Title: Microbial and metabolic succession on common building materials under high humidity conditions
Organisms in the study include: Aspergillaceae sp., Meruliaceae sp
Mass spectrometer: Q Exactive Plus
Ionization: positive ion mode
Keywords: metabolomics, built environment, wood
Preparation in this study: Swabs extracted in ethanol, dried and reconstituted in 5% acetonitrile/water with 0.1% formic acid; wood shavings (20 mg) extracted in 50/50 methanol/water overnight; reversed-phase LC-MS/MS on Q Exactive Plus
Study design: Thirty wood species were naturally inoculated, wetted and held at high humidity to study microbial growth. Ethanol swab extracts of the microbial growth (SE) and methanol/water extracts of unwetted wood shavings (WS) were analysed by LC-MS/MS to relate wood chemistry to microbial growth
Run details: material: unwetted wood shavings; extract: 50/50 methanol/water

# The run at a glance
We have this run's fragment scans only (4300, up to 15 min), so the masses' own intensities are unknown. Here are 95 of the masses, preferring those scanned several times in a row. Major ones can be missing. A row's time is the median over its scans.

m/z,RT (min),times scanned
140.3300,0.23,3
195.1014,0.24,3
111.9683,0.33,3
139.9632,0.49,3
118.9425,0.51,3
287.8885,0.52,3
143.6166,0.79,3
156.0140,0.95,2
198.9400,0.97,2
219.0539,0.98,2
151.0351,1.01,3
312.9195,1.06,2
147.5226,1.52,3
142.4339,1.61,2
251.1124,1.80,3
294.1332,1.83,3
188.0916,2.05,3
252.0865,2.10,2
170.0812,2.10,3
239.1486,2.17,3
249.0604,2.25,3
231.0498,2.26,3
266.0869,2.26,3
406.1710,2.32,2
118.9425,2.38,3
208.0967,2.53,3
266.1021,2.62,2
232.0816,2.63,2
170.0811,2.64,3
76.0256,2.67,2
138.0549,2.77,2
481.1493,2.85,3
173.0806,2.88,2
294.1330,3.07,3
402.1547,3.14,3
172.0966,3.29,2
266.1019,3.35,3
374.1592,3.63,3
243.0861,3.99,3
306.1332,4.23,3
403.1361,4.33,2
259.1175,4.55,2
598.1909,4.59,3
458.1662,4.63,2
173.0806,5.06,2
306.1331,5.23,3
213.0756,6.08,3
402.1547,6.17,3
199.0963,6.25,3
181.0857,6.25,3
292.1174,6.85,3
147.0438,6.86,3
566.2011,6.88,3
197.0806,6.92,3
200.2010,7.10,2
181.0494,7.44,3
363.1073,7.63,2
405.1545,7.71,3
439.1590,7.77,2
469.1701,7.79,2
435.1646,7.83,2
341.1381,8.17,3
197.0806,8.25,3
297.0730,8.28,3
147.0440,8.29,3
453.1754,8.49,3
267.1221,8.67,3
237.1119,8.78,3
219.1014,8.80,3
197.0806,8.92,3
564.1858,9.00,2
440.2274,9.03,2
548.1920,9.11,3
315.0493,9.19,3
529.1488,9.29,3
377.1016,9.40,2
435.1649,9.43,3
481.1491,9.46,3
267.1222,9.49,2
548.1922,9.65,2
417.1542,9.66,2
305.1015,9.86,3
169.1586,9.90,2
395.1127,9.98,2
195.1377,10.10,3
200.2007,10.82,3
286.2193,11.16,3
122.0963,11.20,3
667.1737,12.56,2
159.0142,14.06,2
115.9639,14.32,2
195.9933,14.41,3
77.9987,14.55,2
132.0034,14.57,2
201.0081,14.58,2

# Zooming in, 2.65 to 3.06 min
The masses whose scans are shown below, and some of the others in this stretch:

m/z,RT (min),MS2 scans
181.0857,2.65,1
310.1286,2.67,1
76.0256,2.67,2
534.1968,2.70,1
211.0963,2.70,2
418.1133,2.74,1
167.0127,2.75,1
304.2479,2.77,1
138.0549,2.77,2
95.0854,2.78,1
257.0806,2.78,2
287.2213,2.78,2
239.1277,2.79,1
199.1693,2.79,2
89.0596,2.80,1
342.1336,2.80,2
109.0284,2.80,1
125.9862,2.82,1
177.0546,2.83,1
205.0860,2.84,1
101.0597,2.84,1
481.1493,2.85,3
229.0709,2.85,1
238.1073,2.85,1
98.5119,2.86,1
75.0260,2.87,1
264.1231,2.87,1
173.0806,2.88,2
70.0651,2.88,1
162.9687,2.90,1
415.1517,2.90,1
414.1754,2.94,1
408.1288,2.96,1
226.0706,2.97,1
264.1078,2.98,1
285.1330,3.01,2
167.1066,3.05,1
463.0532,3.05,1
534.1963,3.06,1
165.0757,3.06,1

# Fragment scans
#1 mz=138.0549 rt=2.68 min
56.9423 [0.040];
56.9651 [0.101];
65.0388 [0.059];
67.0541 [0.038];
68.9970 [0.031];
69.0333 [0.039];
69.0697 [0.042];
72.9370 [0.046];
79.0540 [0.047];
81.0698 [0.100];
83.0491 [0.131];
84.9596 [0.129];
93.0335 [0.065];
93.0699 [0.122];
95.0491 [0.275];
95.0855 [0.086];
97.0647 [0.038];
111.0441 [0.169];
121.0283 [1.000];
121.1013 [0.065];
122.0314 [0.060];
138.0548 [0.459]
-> Ion formula C7H8NO2+; adduct and structure open.
Peak formulas, by exact mass:
  65.0388 = C5H5+ (C2H3NO2 lost)
  79.0540 = C6H7+ (CHNO2 lost)
  83.0491 = C5H7O+ (C2HNO lost)
  93.0335 = C6H5O+ (CH3NO lost)
  95.0491 = C6H7O+ (HNCO lost)
  111.0441 = C6H7O2+ (HCN lost)
  121.0283 = C7H5O2+ (NH3 lost)
  138.0548 = C7H8NO2+ (precursor)

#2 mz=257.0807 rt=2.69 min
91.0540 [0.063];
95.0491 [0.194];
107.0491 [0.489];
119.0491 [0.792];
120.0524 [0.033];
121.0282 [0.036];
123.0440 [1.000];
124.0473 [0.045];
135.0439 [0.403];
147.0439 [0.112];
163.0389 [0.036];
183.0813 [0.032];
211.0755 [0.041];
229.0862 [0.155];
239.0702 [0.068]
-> Ion C15H13O4+, likely [M+H]+ of C15H12O4; structure open.
Peak formulas, by exact mass:
  91.0540 = C7H7+
  95.0491 = C6H7O+
  107.0491 = C7H7O+
  119.0491 = C8H7O+
  123.0440 = C7H7O2+
  135.0439 = C8H7O2+
  147.0439 = C9H7O2+
  211.0755 = C14H11O2+ (CH2O2 lost)
  229.0862 = C14H13O3+ (CO lost)
  239.0702 = C15H11O3+ (H2O lost)

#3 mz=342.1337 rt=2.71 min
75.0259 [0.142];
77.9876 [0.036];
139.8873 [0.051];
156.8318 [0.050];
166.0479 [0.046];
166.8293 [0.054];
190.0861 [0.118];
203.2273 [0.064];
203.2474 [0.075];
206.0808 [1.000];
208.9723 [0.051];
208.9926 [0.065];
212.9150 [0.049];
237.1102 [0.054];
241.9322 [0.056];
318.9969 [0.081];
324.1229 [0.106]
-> Best ion formula, uncertain: C19H20NO5+.
Peak formulas, by exact mass:
  190.0861 = C11H12NO2+
  206.0808 = C11H12NO3+
  324.1229 = C19H18NO4+ (H2O lost)

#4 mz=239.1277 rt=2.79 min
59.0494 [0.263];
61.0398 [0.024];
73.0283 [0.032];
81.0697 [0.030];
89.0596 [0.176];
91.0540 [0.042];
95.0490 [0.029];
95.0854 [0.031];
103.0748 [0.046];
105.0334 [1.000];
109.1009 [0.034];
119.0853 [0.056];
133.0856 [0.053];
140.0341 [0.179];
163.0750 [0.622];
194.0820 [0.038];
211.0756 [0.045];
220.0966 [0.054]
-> Ion C13H19O4+, likely [M+H]+ of C13H18O4; structure open.
Peak formulas, by exact mass:
  59.0494 = C3H7O+
  89.0596 = C4H9O2+
  91.0540 = C7H7+
  103.0748 = C5H11O2+
  105.0334 = C7H5O+
  119.0853 = C9H11+
  133.0856 = C6H13O3+
  163.0750 = C10H11O2+ (C3H8O2 lost)
Structure candidates for C13H18O4 [M+H]+, most likely first:
  0.14 2-[2-(2-methoxyethoxy)ethoxy]-1-phenylethanone, COCCOCCOCC(=O)c1ccccc1
  0.09 1-(2-hydroxypropoxy)propan-2-yl benzoate, CC(O)COCC(C)OC(=O)c1ccccc1
  0.77 not listed

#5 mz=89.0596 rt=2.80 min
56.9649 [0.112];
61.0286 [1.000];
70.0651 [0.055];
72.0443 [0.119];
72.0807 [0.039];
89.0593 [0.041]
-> Ion formula C4H9O2+; adduct and structure open. May be an in-source fragment.
Peak formulas, by exact mass:
  61.0286 = C2H5O2+ (C2H4 lost)
  89.0593 = C4H9O2+ (precursor)

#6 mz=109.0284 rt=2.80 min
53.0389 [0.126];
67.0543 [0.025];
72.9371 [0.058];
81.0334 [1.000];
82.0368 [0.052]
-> Ion formula C6H5O2+; adduct and structure open. May be an in-source fragment.
Peak formulas, by exact mass:
  53.0389 = C4H5+ (C2O2 lost)
  81.0334 = C5H5O+ (CO lost)

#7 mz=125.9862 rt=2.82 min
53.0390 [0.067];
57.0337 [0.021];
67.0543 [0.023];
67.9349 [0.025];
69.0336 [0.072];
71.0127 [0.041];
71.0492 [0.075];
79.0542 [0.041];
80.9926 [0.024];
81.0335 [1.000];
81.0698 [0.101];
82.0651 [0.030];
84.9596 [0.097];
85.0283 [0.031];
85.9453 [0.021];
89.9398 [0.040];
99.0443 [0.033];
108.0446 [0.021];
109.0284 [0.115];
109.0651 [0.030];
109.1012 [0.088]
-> No formula scored well. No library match.

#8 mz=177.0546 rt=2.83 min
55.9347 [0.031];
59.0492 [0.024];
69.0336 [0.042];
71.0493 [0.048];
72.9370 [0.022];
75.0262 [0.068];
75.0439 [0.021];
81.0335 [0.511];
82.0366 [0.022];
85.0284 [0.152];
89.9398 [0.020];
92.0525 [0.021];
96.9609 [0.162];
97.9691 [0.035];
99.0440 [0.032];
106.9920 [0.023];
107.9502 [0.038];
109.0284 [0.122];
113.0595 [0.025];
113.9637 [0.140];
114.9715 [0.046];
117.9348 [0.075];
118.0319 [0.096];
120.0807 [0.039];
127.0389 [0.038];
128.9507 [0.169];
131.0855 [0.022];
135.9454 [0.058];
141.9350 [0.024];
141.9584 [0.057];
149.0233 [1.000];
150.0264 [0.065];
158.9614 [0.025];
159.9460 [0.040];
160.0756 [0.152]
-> Likely Monoethyl phthalate, CCOC(=O)c1ccccc1C(=O)O or a close isomer (C10H10O4, [M+H-H2O]+).
Peak formulas, by exact mass:
  69.0336 = C4H5O+
  81.0335 = C5H5O+ (C5H4O2 lost)
  85.0284 = C4H5O2+ (C6H4O lost)
  109.0284 = C6H5O2+ (C4H4O lost)
  149.0233 = C8H5O3+ (C2H4 lost)
Structure candidates for C10H10O4 [M+H-H2O]+, most likely first:
  0.49 Monoethyl phthalate, CCOC(=O)c1ccccc1C(=O)O
  0.51 not listed

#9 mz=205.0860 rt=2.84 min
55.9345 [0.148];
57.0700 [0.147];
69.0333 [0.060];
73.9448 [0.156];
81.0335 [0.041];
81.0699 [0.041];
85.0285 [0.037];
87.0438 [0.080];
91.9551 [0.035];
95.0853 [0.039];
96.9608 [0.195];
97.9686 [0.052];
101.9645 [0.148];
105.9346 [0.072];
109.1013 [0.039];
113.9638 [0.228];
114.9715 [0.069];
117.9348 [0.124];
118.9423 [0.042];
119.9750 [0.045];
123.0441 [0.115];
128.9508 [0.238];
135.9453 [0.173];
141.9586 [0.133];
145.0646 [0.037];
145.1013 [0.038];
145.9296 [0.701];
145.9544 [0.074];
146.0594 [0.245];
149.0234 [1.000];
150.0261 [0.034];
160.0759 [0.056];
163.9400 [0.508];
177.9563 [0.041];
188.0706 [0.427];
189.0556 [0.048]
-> Best ion formula, uncertain: C12H13O3+. Some main peaks are unassigned, so the spectrum may be mixed.

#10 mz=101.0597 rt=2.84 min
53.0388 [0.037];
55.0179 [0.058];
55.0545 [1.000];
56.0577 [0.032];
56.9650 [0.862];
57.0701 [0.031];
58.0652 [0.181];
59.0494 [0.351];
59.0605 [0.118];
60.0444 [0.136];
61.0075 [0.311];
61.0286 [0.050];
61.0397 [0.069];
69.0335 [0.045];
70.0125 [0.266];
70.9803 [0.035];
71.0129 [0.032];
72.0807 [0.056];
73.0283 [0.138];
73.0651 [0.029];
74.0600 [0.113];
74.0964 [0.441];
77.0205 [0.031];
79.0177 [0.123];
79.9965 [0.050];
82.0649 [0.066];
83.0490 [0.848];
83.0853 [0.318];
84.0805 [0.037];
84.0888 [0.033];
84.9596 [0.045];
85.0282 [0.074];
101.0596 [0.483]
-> Ion C5H9O2+, likely [M+H]+ of C5H8O2; structure open.

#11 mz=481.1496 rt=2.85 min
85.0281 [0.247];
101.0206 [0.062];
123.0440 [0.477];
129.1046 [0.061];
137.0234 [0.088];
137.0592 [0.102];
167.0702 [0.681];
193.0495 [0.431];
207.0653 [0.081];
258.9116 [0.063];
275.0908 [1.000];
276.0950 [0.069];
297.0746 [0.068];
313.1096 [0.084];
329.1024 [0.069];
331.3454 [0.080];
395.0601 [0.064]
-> Low-mass fragments fit 167.0702 C9H11O3+, 123.0440 C7H7O2+, 85.0281 C4H5O2+. No formula scored well. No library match.

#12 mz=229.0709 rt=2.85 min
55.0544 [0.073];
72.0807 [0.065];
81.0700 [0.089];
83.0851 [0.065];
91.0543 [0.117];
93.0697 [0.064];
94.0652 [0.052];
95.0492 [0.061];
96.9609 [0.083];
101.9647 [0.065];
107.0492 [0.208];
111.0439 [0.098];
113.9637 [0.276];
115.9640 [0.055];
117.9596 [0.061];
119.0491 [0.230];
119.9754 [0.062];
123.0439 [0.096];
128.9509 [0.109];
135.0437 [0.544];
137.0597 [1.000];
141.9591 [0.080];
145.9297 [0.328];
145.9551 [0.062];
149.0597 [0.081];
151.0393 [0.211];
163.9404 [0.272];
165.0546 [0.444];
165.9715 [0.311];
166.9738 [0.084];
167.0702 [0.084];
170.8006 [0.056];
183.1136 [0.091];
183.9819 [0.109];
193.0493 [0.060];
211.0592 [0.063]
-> Ion formula C10H13O6+; adduct and structure open.
Peak formulas, by exact mass:
  55.0544 = C4H7+
  81.0700 = C6H9+
  83.0851 = C6H11+
  91.0543 = C7H7+
  93.0697 = C7H9+
  95.0492 = C6H7O+
  107.0492 = C7H7O+
  111.0439 = C6H7O2+
  119.0491 = C8H7O+
  123.0439 = C7H7O2+
  135.0437 = C8H7O2+ (C2H6O4 lost)
  137.0597 = C8H9O2+ (C2H4O4 lost)
  149.0597 = C9H9O2+ (CH4O4 lost)
  151.0393 = C8H7O3+ (C2H6O3 lost)
  165.0546 = C9H9O3+ (CH2O2 + H2O lost)
  167.0702 = C9H11O3+ (CH2O3 lost)
  193.0493 = C10H9O4+ (2 H2O lost)
  211.0592 = C10H11O5+ (H2O lost)

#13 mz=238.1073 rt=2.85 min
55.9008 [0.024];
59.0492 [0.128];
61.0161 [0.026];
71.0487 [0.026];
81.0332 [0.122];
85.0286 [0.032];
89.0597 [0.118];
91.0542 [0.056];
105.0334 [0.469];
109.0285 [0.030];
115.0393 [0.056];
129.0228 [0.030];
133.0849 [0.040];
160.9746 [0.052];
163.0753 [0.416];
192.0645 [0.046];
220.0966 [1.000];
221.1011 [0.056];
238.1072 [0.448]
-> Ion formula C12H16NO4+; adduct and structure open.
Peak formulas, by exact mass:
  59.0492 = C3H7O+
  81.0332 = C5H5O+
  89.0597 = C4H9O2+
  91.0542 = C7H7+
  105.0334 = C7H5O+
  115.0393 = C5H7O3+
  163.0753 = C10H11O2+ (C2H5NO2 lost)
  192.0645 = C10H10NO3+ (C2H6O lost)
  220.0966 = C12H14NO3+ (H2O lost)
  238.1072 = C12H16NO4+ (precursor)

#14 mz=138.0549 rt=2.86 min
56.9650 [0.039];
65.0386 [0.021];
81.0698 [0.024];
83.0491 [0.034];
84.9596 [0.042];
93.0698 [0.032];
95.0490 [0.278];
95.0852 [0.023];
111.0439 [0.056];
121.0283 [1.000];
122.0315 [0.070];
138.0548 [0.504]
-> Putatively salicylamide (C7H7NO2, [M+H]+): NC(=O)c1ccccc1O.
Peak formulas, by exact mass:
  65.0386 = C5H5+ (C2H3NO2 lost)
  95.0490 = C6H7O+ (HNCO lost)
  121.0283 = C7H5O2+ (NH3 lost)
  138.0548 = C7H8NO2+ (precursor)

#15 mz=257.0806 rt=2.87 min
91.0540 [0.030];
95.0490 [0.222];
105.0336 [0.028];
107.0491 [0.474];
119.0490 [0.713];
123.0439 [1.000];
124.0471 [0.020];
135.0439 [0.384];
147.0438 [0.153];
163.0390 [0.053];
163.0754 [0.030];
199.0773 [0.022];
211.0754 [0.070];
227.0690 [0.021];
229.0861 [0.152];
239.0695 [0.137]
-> Ion C15H13O4+, likely [M+H]+ of C15H12O4; structure open.
Peak formulas, by exact mass:
  95.0490 = C6H7O+
  107.0491 = C7H7O+
  119.0490 = C8H7O+
  123.0439 = C7H7O2+
  135.0439 = C8H7O2+
  147.0438 = C9H7O2+
  163.0390 = C9H7O3+ (C6H6O lost)
  211.0754 = C14H11O2+ (CH2O2 lost)
  229.0861 = C14H13O3+ (CO lost)
  239.0695 = C15H11O3+ (H2O lost)

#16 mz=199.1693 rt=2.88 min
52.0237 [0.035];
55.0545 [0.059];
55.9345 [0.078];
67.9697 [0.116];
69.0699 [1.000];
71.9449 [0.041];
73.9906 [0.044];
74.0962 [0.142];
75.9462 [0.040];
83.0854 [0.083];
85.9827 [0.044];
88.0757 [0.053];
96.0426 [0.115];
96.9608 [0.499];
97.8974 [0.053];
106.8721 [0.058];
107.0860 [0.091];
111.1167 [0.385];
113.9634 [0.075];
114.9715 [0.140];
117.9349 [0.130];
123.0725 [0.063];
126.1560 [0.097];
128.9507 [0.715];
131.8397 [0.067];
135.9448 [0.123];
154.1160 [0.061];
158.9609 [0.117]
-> Ion C12H23O2+, likely [M+H]+ of C12H22O2; structure open. Some main peaks are unassigned, so the spectrum may be mixed.

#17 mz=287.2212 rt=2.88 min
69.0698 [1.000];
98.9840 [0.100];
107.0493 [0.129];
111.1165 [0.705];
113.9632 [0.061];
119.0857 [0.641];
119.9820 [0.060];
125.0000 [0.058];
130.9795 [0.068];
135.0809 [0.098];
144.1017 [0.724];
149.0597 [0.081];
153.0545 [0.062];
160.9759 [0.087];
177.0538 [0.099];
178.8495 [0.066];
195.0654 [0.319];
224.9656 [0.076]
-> [M+H]+ of C16H30O4, probably 2,2,4-Trimethyl-1,3-pentadienol diisobutyrate, CC(C)C(=O)OCC(C)(C)C(OC(=O)C(C)C)C(C)C. This scan alone may not settle the call.
Peak formulas, by exact mass:
  69.0698 = C5H9+
  107.0493 = C7H7O+
  111.1165 = C8H15+
  119.0857 = C9H11+
  135.0809 = C9H11O+
Structure candidates for C16H30O4 [M+H]+, most likely first:
  0.75 2,2,4-Trimethyl-1,3-pentadienol diisobutyrate, CC(C)C(=O)OCC(C)(C)C(OC(=O)C(C)C)C(C)C
  0.25 not listed

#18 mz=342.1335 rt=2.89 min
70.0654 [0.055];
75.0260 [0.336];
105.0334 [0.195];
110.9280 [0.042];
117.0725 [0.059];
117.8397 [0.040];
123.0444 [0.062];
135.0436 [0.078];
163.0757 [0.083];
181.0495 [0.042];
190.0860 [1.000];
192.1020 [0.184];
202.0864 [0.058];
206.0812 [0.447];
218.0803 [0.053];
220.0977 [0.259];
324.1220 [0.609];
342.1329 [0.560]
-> Best ion formula, uncertain: C19H20NO5+.
Peak formulas, by exact mass:
  70.0654 = C4H8N+
  105.0334 = C7H5O+
  123.0444 = C7H7O2+
  135.0436 = C8H7O2+
  163.0757 = C10H11O2+
  181.0495 = C9H9O4+
  190.0860 = C11H12NO2+
  192.1020 = C11H14NO2+
  202.0864 = C12H12NO2+
  206.0812 = C11H12NO3+
  218.0803 = C12H12NO3+
  324.1220 = C19H18NO4+ (H2O lost)
  342.1329 = C19H20NO5+ (precursor)

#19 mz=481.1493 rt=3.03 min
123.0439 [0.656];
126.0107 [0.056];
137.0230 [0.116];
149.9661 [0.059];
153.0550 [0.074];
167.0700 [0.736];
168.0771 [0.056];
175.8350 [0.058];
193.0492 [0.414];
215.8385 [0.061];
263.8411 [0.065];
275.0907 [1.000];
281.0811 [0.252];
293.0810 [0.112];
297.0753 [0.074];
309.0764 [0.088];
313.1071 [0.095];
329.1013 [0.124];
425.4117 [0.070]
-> The ion is best explained as C26H25O9+.
Peak formulas, by exact mass:
  123.0439 = C7H7O2+
  137.0230 = C7H5O3+
  153.0550 = C8H9O3+
  167.0700 = C9H11O3+
  193.0492 = C10H9O4+
  275.0907 = C15H15O5+
  281.0811 = C17H13O4+
  293.0810 = C18H13O4+
  297.0753 = C17H13O5+
  309.0764 = C18H13O5+
  313.1071 = C18H17O5+
  329.1013 = C18H17O6+

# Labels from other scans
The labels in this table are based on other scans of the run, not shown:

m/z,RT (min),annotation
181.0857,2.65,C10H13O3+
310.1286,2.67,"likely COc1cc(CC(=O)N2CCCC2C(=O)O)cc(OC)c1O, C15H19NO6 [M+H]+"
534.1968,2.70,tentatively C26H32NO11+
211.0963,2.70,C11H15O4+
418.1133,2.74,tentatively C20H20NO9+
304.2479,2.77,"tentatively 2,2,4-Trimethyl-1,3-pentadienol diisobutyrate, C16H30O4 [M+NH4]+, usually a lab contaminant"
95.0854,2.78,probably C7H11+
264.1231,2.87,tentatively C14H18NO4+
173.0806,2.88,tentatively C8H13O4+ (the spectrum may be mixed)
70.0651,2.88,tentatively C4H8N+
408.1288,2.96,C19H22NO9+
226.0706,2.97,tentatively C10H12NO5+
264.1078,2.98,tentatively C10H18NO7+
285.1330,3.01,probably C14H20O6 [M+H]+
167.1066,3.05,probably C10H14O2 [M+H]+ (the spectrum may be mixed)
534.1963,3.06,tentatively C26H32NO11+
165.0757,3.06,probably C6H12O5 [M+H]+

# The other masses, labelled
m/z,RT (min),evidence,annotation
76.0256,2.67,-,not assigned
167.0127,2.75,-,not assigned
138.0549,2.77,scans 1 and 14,"putatively salicylamide, C7H7NO2 [M+H]+"
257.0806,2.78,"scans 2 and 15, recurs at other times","probably C15H12O4 [M+H]+ (perhaps background, or a peak's tail)"
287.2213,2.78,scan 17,"likely 2,2,4-Trimethyl-1,3-pentadienol diisobutyrate, C16H30O4 [M+H]+, usually a lab contaminant"
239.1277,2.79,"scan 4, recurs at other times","probably C13H18O4 [M+H]+ (perhaps background, or a peak's tail)"
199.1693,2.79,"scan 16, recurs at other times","probably C12H22O2 [M+H]+ (the spectrum may be mixed) (perhaps background, or a peak's tail)"
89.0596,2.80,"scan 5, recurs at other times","C4H9O2+ (perhaps background, or a peak's tail)"
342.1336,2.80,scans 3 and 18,tentatively C19H20NO5+
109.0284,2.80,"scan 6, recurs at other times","C6H5O2+ (perhaps background, or a peak's tail)"
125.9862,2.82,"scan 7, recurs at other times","not assigned (perhaps background, or a peak's tail)"
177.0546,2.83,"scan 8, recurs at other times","likely Monoethyl phthalate or an isomer, C10H10O4 [M+H-H2O]+, usually a lab contaminant (perhaps background, or a peak's tail)"
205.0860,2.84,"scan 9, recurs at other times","tentatively C12H13O3+ (the spectrum may be mixed) (perhaps background, or a peak's tail)"
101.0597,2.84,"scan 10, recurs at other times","probably C5H8O2 [M+H]+ (perhaps background, or a peak's tail)"
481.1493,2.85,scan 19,C26H25O9+
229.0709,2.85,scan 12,C10H13O6+
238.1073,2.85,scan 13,C12H16NO4+
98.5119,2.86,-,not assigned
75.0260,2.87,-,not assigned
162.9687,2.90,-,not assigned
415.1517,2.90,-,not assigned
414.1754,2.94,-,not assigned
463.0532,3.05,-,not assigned